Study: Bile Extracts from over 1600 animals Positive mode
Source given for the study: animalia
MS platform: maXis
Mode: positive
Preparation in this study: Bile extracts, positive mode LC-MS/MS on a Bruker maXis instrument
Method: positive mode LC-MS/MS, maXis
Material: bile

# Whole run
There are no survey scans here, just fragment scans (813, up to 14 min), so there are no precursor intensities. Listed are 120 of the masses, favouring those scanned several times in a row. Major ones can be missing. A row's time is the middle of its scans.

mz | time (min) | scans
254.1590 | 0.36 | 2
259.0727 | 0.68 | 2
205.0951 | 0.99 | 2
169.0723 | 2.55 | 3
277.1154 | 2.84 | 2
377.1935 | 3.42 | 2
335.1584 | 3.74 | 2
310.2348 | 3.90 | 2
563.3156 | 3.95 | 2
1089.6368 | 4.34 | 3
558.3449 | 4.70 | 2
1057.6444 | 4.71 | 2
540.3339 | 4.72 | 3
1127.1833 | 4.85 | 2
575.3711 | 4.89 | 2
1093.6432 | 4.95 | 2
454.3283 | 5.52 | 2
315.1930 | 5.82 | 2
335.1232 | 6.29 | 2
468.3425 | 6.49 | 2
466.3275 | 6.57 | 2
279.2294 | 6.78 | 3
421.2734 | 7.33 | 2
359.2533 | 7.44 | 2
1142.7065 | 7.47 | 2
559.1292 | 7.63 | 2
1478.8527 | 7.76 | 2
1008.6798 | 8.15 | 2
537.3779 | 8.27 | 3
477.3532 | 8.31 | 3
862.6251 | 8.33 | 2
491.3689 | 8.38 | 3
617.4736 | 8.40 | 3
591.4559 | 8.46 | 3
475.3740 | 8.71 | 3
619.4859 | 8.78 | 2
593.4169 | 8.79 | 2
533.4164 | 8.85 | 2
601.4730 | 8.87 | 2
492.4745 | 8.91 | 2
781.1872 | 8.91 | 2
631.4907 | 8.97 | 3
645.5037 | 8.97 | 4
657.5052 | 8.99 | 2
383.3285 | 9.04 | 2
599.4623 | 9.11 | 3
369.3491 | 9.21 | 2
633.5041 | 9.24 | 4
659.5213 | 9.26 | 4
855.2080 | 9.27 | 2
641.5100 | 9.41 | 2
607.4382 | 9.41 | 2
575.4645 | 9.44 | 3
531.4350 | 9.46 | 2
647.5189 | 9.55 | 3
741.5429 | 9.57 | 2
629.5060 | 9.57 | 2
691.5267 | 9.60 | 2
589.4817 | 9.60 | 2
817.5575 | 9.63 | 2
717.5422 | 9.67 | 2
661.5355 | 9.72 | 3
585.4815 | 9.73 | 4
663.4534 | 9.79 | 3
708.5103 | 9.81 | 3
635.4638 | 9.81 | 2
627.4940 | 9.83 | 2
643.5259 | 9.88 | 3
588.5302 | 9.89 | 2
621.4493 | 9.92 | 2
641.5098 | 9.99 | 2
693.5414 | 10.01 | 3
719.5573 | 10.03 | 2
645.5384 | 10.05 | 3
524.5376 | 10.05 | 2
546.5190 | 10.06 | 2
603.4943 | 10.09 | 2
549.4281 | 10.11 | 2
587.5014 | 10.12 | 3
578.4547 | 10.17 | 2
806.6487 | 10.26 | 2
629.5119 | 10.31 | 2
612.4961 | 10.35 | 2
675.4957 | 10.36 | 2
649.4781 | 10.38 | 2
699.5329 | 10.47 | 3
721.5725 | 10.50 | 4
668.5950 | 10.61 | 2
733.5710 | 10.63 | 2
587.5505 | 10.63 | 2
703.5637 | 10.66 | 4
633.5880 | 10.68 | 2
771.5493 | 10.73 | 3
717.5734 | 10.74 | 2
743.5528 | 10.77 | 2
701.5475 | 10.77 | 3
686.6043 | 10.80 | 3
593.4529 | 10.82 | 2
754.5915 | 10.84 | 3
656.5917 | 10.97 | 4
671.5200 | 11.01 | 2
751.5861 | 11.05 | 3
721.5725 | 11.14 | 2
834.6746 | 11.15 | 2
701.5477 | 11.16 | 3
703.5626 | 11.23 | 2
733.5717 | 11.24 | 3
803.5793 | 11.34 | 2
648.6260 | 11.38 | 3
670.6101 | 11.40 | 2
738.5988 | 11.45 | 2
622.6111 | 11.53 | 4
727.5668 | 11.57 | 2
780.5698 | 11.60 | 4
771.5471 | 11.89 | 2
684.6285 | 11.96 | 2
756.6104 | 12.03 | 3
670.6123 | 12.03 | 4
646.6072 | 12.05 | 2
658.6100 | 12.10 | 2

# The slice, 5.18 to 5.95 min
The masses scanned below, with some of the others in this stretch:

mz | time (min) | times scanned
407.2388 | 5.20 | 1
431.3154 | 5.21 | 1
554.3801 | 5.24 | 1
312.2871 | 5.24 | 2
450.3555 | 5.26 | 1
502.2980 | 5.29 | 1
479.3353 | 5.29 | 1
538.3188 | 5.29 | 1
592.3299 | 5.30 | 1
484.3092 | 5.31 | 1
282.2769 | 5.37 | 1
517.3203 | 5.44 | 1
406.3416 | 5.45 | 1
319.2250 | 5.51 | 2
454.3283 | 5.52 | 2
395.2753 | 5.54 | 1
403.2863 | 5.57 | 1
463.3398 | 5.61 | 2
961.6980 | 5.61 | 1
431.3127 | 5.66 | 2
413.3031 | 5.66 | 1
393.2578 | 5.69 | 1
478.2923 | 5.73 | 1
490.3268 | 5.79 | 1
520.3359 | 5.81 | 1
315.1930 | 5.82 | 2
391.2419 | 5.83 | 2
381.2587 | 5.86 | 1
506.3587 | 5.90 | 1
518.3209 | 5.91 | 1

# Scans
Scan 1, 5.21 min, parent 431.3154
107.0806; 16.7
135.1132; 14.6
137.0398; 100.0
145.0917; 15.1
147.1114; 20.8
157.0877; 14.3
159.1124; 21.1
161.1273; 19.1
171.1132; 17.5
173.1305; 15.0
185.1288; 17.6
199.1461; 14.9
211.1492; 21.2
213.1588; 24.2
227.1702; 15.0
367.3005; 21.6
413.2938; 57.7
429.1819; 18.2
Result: Best ion formula, uncertain: C27H43O4+. Some main peaks are unassigned, so the spectrum may be mixed.

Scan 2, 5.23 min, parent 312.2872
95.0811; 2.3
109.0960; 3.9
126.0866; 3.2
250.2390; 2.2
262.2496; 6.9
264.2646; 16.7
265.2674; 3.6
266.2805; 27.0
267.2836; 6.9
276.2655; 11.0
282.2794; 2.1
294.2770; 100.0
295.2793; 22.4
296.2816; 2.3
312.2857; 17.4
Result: Ion C19H38NO2+, likely [M+H]+ of C19H37NO2; structure open.
Peak assignments: 262.2496 C18H32N+; 264.2646 C18H34N+ (loss of CH4O2); 266.2805 C18H36N+ (loss of CH2O2); 276.2655 C19H34N+ (loss of 2 H2O); 294.2770 C19H36NO+ (loss of H2O); 312.2857 C19H38NO2+ precursor

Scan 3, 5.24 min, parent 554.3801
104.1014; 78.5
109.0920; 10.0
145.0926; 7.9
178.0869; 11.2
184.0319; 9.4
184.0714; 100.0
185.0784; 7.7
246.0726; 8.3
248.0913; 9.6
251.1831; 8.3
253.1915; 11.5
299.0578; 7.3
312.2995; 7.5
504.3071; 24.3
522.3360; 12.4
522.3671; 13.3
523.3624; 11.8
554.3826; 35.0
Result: Best ion formula, uncertain: C27H57NO8P+. A better scan would help confirm this.

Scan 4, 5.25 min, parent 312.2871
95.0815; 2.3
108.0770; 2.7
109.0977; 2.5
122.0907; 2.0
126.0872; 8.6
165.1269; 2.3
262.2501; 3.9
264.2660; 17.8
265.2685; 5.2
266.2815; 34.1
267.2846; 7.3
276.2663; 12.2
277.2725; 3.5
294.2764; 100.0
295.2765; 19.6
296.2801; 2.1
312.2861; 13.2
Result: The ion is C19H38NO2+.
Peak assignments: 264.2660 C18H34N+ (loss of CH4O2); 266.2815 C18H36N+ (loss of CH2O2); 276.2663 C19H34N+ (loss of 2 H2O); 294.2764 C19H36NO+ (loss of H2O); 312.2861 C19H38NO2+ precursor

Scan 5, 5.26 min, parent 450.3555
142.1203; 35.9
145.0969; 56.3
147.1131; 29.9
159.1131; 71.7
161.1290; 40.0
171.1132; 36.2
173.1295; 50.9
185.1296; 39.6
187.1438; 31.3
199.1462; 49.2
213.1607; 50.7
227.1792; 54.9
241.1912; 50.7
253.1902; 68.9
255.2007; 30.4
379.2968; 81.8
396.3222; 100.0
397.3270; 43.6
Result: Best ion formula, uncertain: C27H48NO4+. This ion alone may not settle the call.

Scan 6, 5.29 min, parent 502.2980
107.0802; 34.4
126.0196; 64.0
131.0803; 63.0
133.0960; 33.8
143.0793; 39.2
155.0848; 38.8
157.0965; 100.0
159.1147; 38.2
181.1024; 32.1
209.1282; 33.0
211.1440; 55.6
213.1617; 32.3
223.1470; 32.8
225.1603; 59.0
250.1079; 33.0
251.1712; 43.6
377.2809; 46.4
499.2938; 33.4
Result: Best ion formula, uncertain: C29H44NO4S+. May be an in-source fragment.
Peak assignments: 126.0196 C2H8NO3S+; 155.0848 C12H11+; 159.1147 C12H15+; 181.1024 C11H17S+; 211.1440 C16H19+; 213.1617 C16H21+; 225.1603 C17H21+; 250.1079 C10H20NO4S+

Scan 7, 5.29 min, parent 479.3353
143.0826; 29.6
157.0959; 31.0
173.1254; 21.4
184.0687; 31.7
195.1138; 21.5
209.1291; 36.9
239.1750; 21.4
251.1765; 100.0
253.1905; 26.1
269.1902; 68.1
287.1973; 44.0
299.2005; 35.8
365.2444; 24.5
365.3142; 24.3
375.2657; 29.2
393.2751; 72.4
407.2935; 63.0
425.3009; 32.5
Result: Best ion formula, uncertain: C28H47O6+.
Peak assignments: 143.0826 C11H11+; 195.1138 C15H15+; 209.1291 C16H17+; 239.1750 C18H23+; 251.1765 C19H23+; 253.1905 C19H25+; 287.1973 C19H27O2+ (loss of C9H20O4); 365.2444 C25H33O2+; 365.3142 C27H41+; 375.2657 C27H35O+; 393.2751 C27H37O2+; 407.2935 C28H39O2+; 425.3009 C28H41O3+ (loss of 3 H2O)

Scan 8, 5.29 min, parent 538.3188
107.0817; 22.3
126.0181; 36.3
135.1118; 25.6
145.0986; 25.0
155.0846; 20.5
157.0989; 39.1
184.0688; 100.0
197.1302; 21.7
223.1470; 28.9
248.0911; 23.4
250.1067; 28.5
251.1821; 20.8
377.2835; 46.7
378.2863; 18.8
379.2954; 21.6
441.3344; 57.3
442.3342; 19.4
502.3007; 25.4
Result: Best ion formula, uncertain: C29H48NO6S+. A better scan would help confirm this.
Peak assignments: 126.0181 C5H4NO3+; 145.0986 C11H13+; 155.0846 C12H11+; 157.0989 C12H13+; 197.1302 C15H17+; 441.3344 C29H45O3+ (loss of H3NO3S)

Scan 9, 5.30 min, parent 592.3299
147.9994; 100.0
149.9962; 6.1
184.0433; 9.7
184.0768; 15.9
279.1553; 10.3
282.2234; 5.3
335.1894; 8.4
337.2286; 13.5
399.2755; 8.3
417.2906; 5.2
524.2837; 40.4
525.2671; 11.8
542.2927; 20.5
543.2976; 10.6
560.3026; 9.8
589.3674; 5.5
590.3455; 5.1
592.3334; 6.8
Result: Best ion formula, uncertain: C30H51NNaO7S+. A better scan would help confirm this.
Peak assignments: 147.9994 C5H3NNaO3+; 149.9962 C5H5NNaOS+; 184.0433 C4H10NO7+; 282.2234 C17H32NS+; 337.2286 C18H34NaO4+; 417.2906 C24H42NaO4+ (loss of C6H9NO3S)

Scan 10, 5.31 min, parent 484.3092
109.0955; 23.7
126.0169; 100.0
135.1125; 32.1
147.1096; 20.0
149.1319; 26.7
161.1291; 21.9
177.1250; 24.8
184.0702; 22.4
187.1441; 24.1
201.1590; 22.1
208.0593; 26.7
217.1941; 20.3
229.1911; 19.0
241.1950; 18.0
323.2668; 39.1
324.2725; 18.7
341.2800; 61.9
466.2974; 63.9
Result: Tentative: Taurolithocholic acid (C26H45NO5S, [M+H]+), CC(CCC(=O)NCCS(=O)(=O)O)C1CCC2C3CCC4CC(O)CCC4(C)C3CCC12C, or a close isomer. The spectrum does not separate it from CC(CCC(=O)NCCS(=O)(=O)O)C1CCC2C3CCC4CCCCC4(C)C3CC(O)C12C.
Peak assignments: 126.0169 C5H4NO3+; 149.1319 C11H17+; 177.1250 C12H17O+; 208.0593 C10H10NO4+; 229.1911 C17H25+; 323.2668 C24H35+; 341.2800 C24H37O+; 466.2974 C26H44NO4S+ (loss of H2O)

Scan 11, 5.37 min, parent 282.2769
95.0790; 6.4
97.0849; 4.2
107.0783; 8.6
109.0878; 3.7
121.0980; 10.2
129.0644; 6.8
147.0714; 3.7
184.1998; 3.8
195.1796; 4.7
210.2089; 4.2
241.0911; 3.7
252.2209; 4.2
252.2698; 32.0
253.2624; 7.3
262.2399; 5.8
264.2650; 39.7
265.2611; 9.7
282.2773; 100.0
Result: The ion is C18H36NO+. A better scan would help confirm this.

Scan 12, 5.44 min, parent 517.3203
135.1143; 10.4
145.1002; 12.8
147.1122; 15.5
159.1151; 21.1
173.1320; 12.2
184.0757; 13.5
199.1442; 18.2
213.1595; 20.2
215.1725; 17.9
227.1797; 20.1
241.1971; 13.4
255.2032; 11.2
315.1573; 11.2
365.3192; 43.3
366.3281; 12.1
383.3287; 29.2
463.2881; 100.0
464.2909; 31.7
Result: Ion C27H49O7S+, likely [M+H]+ of C27H48O7S; structure open.
Structure candidates for C27H48O7S [M+H]+, most likely first: CC(CCCC(C)C1CCC2C3C(O)CC4CC(O)CCC4(C)C3CC(O)C12C)COS(=O)(=O)O (in silico) 0.13; not listed 0.87
Peak assignments: 135.1143 C10H15+; 145.1002 C11H13+; 159.1151 C12H15+; 173.1320 C13H17+; 199.1442 C15H19+; 213.1595 C16H21+; 227.1797 C14H27S+; 241.1971 C15H29S+; 315.1573 C16H27O4S+; 365.3192 C24H45S+ (loss of C3H4O7); 383.3287 C24H47OS+ (loss of C3H2O6)

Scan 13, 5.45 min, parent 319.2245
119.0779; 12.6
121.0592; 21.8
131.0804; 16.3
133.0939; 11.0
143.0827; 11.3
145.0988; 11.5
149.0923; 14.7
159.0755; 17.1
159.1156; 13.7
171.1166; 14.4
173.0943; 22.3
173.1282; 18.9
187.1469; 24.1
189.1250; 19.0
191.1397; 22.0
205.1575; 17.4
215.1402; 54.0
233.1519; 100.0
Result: Ion C20H31O3+, likely [M+H]+ of C20H30O3; structure open. A better scan would help confirm this.
Peak assignments: 143.0827 C11H11+ (loss of C9H20O3); 145.0988 C11H13+ (loss of C9H18O3); 159.1156 C12H15+ (loss of C8H16O3); 171.1166 C13H15+ (loss of C7H16O3); 173.0943 C12H13O+ (loss of C8H18O2); 187.1469 C14H19+ (loss of C6H12O3); 189.1250 C13H17O+ (loss of C7H14O2); 191.1397 C13H19O+ (loss of C7H12O2); 205.1575 C14H21O+ (loss of C6H10O2); 215.1402 C15H19O+ (loss of C5H12O2); 233.1519 C15H21O2+ (loss of C5H10O)

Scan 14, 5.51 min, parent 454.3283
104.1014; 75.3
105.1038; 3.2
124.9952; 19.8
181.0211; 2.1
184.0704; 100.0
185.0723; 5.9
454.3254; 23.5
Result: Likely the lipid LPC O-14:0 (C22H48NO6P, [M+H]+).
Peak assignments: 184.0704 C5H15NO4P+; 454.3254 C22H49NO6P+ precursor

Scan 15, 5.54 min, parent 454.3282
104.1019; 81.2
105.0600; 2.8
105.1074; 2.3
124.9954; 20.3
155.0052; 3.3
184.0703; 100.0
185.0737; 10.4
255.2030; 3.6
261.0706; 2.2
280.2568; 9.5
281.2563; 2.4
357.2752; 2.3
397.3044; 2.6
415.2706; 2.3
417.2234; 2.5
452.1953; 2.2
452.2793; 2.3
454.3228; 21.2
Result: Likely the lipid LPC O-14:0 (C22H48NO6P, [M+H]+).

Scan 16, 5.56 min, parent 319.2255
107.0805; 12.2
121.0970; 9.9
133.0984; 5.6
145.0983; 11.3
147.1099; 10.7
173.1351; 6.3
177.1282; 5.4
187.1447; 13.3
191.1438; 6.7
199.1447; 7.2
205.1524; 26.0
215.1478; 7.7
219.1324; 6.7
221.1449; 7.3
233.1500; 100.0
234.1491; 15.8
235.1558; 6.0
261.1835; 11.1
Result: Ion C20H31O3+, likely [M+H]+ of C20H30O3; structure open.
Peak assignments: 133.0984 C10H13+ (loss of C10H18O3); 145.0983 C11H13+ (loss of C9H18O3); 187.1447 C14H19+ (loss of C6H12O3); 199.1447 C15H19+ (loss of C5H12O3); 233.1500 C15H21O2+ (loss of C5H10O); 261.1835 C17H25O2+ (loss of C3H6O)

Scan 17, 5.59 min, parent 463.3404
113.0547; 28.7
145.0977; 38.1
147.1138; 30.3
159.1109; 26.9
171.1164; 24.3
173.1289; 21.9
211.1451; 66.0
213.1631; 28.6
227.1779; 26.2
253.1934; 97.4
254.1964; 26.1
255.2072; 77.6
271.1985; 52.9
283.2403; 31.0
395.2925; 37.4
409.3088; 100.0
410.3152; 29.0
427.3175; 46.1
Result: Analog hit: 5beta-Cholestane-3alpha,7alpha,12alpha,26-tetrol | CC(CO)CCCC(C)C1CCC2C3C(O)CC4CC(O)CCC4(C)C3CC(O)C12C | [M+H-H2O]+ | delta +43.9898 | +CO2. Ion formula C28H47O5+. The link is tentative.
Peak assignments: 147.1138 C11H15+; 171.1164 C13H15+; 173.1289 C13H17+; 211.1451 C16H19+; 213.1631 C16H21+; 227.1779 C17H23+; 253.1934 C19H25+; 255.2072 C19H27+; 283.2403 C21H31+ (loss of C7H16O5); 409.3088 C28H41O2+ (loss of 3 H2O); 427.3175 C28H43O3+ (loss of 2 H2O)

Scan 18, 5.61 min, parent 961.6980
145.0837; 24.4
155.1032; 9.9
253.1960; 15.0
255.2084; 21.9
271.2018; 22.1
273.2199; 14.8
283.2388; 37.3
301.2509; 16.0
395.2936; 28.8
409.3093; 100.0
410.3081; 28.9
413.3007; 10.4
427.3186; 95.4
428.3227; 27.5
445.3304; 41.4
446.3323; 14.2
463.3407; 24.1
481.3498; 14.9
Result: Best ion formula, uncertain: C56H97O12+. A better scan would help confirm this.
Peak assignments: 145.0837 C7H13O3+; 255.2084 C19H27+; 271.2018 C19H27O+; 273.2199 C19H29O+; 283.2388 C21H31+; 301.2509 C21H33O+; 413.3007 C27H41O3+; 427.3186 C28H43O3+; 445.3304 C28H45O4+; 463.3407 C28H47O5+; 481.3498 C28H49O6+

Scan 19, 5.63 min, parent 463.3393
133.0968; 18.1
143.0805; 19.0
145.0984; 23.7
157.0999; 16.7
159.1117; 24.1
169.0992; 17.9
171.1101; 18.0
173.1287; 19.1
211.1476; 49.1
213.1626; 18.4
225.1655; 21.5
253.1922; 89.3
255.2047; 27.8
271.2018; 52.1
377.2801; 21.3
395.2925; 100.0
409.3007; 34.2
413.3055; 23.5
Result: Best ion formula, uncertain: C28H47O5+.
Peak assignments: 145.0984 C11H13+; 157.0999 C12H13+; 169.0992 C13H13+; 211.1476 C16H19+; 213.1626 C16H21+; 253.1922 C19H25+; 271.2018 C19H27O+ (loss of C9H20O4); 377.2801 C27H37O+; 395.2925 C27H39O2+

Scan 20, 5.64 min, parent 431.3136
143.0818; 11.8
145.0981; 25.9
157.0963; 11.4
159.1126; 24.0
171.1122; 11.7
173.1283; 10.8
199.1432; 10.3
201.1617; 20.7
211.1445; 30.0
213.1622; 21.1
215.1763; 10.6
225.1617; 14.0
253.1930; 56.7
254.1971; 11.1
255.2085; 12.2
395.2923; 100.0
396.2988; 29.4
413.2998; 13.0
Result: The ion is C27H43O4+.
Peak assignments: 145.0981 C11H13+; 201.1617 C15H21+; 211.1445 C16H19+; 213.1622 C16H21+; 215.1763 C16H23+; 225.1617 C17H21+; 253.1930 C19H25+ (loss of C8H18O4); 255.2085 C19H27+ (loss of C8H16O4); 395.2923 C27H39O2+ (loss of 2 H2O); 413.2998 C27H41O3+ (loss of H2O)

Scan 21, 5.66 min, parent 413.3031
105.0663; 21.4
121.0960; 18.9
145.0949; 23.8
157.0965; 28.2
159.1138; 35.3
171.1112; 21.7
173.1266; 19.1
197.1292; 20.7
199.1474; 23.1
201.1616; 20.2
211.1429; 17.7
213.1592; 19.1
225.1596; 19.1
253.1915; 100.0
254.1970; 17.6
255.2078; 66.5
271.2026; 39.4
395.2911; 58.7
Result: The ion is C27H41O3+. Likely class: Steroids and steroid derivatives.
Peak assignments: 159.1138 C12H15+; 197.1292 C15H17+; 199.1474 C15H19+; 201.1616 C15H21+; 225.1596 C17H21+ (loss of C10H20O3); 253.1915 C19H25+ (loss of C8H16O3); 255.2078 C19H27+ (loss of C8H14O3); 271.2026 C19H27O+ (loss of C8H14O2); 395.2911 C27H39O2+ (loss of H2O)

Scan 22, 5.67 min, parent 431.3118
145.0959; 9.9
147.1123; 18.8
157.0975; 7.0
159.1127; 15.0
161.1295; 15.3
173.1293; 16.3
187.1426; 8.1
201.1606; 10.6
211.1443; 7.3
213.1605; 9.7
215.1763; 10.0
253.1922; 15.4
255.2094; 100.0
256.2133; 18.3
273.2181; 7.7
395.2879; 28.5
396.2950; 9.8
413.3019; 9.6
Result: The ion is C27H43O4+. Likely class: Steroids and steroid derivatives.
Peak assignments: 161.1295 C12H17+; 173.1293 C13H17+; 201.1606 C15H21+; 211.1443 C16H19+; 213.1605 C16H21+; 215.1763 C16H23+; 253.1922 C19H25+ (loss of C8H18O4); 255.2094 C19H27+ (loss of C8H16O4); 273.2181 C19H29O+ (loss of C8H14O3); 395.2879 C27H39O2+ (loss of 2 H2O); 413.3019 C27H41O3+ (loss of H2O)

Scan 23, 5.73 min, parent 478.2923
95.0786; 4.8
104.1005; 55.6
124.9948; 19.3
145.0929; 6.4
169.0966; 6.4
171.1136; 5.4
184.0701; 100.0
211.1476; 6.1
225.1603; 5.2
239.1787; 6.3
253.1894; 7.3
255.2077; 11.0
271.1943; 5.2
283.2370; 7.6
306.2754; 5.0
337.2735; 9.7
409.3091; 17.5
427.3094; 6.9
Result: Best ion formula, uncertain: C23H45NO7P+.
Peak assignments: 169.0966 C6H18O3P+; 171.1136 C13H15+; 184.0701 C5H15NO4P+; 211.1476 C16H19+; 239.1787 C18H23+; 253.1894 C12H30O3P+; 255.2077 C19H27+; 283.2370 C21H31+; 306.2754 C20H36NO+ (loss of C3H9O6P); 337.2735 C21H37O3+ (loss of C2H8NO4P)

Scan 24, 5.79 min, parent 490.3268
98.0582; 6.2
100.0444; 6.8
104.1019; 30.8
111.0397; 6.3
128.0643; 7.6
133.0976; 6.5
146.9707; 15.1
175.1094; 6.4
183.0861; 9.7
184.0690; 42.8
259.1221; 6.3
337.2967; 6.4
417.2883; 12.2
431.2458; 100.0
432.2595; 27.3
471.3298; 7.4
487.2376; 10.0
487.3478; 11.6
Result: Tentatively the lipid LPC O-15:0 (C23H50NO6P, [M+Na]+).
Peak assignments: 111.0397 C4H8NaO2+; 431.2458 C20H41NaO6P+ (loss of C3H9N)

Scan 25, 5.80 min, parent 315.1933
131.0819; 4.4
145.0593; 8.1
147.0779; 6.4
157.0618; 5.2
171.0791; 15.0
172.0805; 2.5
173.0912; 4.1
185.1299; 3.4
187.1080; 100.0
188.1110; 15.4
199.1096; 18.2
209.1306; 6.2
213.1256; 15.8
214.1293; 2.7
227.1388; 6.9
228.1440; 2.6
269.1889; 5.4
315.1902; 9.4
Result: C20H26O3, seen as [M+H]+. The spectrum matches 1,4a-dimethyl-9-oxo-7-propan-2-yl-3,4,10,10a-tetrahydro-2H-phenanthrene-1-carboxylic acid, CC(C)c1ccc2c(c1)C(=O)CC1C(C)(C(=O)O)CCCC21C (MSI level 2).
Peak assignments: 147.0779 C10H11O+ (loss of C10H16O2); 157.0618 C11H9O+ (loss of C9H18O2); 171.0791 C12H11O+ (loss of C8H16O2); 185.1299 C14H17+ (loss of C6H10O3); 187.1080 C13H15O+ (loss of C7H12O2); 199.1096 C14H15O+ (loss of C6H12O2); 209.1306 C16H17+ (loss of C4H10O3); 213.1256 C15H17O+ (loss of C5H10O2); 227.1388 C16H19O+ (loss of C4H8O2); 269.1889 C19H25O+ (loss of CH2O2); 315.1902 C20H27O3+ precursor

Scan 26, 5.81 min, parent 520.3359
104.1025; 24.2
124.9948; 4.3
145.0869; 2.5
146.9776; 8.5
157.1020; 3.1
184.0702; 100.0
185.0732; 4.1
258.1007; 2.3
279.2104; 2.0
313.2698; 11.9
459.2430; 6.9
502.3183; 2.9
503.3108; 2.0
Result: Tentatively the lipid LPC 18:2 (C26H50NO7P, [M+H]+).
Peak assignments: 184.0702 C5H15NO4P+; 313.2698 C19H37O3+

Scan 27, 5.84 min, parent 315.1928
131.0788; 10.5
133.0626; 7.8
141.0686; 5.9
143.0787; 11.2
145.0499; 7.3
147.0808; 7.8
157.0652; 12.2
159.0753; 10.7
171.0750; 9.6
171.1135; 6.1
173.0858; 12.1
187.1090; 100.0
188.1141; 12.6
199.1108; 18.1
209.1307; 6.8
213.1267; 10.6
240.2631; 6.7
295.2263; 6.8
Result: [M+H]+ of C20H26O3; a weak lead is CC(C)c1ccc2c(c1)C(=O)CC1C(C)(C(=O)O)CCCC21C or something close to it.
Structure candidates for C20H26O3 [M+H]+, most likely first: CC(C)c1ccc2c(c1)C(=O)CC1C(C)(C(=O)O)CCCC21C 0.47; not listed 0.53
Peak assignments: 133.0626 C9H9O+ (loss of C11H18O2); 141.0686 C11H9+ (loss of C9H18O3); 171.1135 C13H15+ (loss of C7H12O3); 187.1090 C13H15O+ (loss of C7H12O2); 199.1108 C14H15O+ (loss of C6H12O2); 209.1307 C16H17+ (loss of C4H10O3); 213.1267 C15H17O+ (loss of C5H10O2)

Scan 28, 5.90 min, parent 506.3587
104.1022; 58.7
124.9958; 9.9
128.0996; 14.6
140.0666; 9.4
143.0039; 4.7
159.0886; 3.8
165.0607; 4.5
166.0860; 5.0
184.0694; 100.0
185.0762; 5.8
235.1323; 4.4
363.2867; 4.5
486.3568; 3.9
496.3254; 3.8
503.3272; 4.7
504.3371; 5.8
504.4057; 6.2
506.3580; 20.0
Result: The ion is C26H53NO6P+. Some main peaks are unassigned, so the spectrum may be mixed.

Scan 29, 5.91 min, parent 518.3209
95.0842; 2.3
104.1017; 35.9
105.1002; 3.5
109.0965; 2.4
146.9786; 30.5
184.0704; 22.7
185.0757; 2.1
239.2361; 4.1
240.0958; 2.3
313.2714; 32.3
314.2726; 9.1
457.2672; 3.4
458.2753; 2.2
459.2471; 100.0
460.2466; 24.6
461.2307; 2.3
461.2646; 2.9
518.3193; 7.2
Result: Tentatively the lipid LPC 16:0 (C24H50NO7P, [M+Na]+).
Peak assignments: 239.2361 C16H31O+; 313.2714 C19H37O3+; 459.2471 C21H41NaO7P+ (loss of C3H9N); 518.3193 C24H50NNaO7P+ precursor

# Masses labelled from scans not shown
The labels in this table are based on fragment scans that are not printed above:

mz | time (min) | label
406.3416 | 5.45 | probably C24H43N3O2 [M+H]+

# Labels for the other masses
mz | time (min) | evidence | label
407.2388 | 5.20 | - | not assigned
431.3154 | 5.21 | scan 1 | tentatively C27H43O4+ (the spectrum may be mixed)
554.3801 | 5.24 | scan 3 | tentatively C27H57NO8P+
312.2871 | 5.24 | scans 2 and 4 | probably C19H37NO2 [M+H]+
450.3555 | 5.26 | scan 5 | tentatively C27H48NO4+
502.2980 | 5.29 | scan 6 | tentatively C29H44NO4S+
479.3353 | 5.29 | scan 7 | tentatively C28H47O6+
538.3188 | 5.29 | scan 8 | tentatively C29H48NO6S+
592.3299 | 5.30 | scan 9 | tentatively C30H51NNaO7S+
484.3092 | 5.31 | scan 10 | tentatively Taurolithocholic acid or an isomer, C26H45NO5S [M+H]+
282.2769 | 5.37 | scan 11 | probably C18H36NO+
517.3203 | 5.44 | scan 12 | probably C27H48O7S [M+H]+
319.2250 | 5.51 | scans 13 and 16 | probably C20H30O3 [M+H]+
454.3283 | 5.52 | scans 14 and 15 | likely LPC O-14:0, C22H48NO6P [M+H]+
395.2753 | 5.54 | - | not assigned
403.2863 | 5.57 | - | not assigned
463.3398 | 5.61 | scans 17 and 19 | C28H47O5+
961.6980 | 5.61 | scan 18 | tentatively C56H97O12+
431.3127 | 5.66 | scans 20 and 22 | C27H43O4+
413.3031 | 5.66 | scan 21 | C27H41O3+
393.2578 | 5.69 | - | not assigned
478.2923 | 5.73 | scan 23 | tentatively C23H45NO7P+
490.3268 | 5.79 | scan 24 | tentatively LPC O-15:0, C23H50NO6P [M+Na]+
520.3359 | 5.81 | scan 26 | tentatively LPC 18:2, C26H50NO7P [M+H]+
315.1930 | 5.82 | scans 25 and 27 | putatively 1,4a-dimethyl-9-oxo-7-propan-2-yl-3,4,10,10a-tetrahydro-2H-phenanthrene-1-carboxylic acid, C20H26O3 [M+H]+
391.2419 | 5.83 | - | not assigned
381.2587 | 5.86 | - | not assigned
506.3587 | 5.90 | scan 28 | probably C26H53NO6P+ (the spectrum may be mixed)
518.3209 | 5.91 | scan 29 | tentatively LPC 16:0, C24H50NO7P [M+Na]+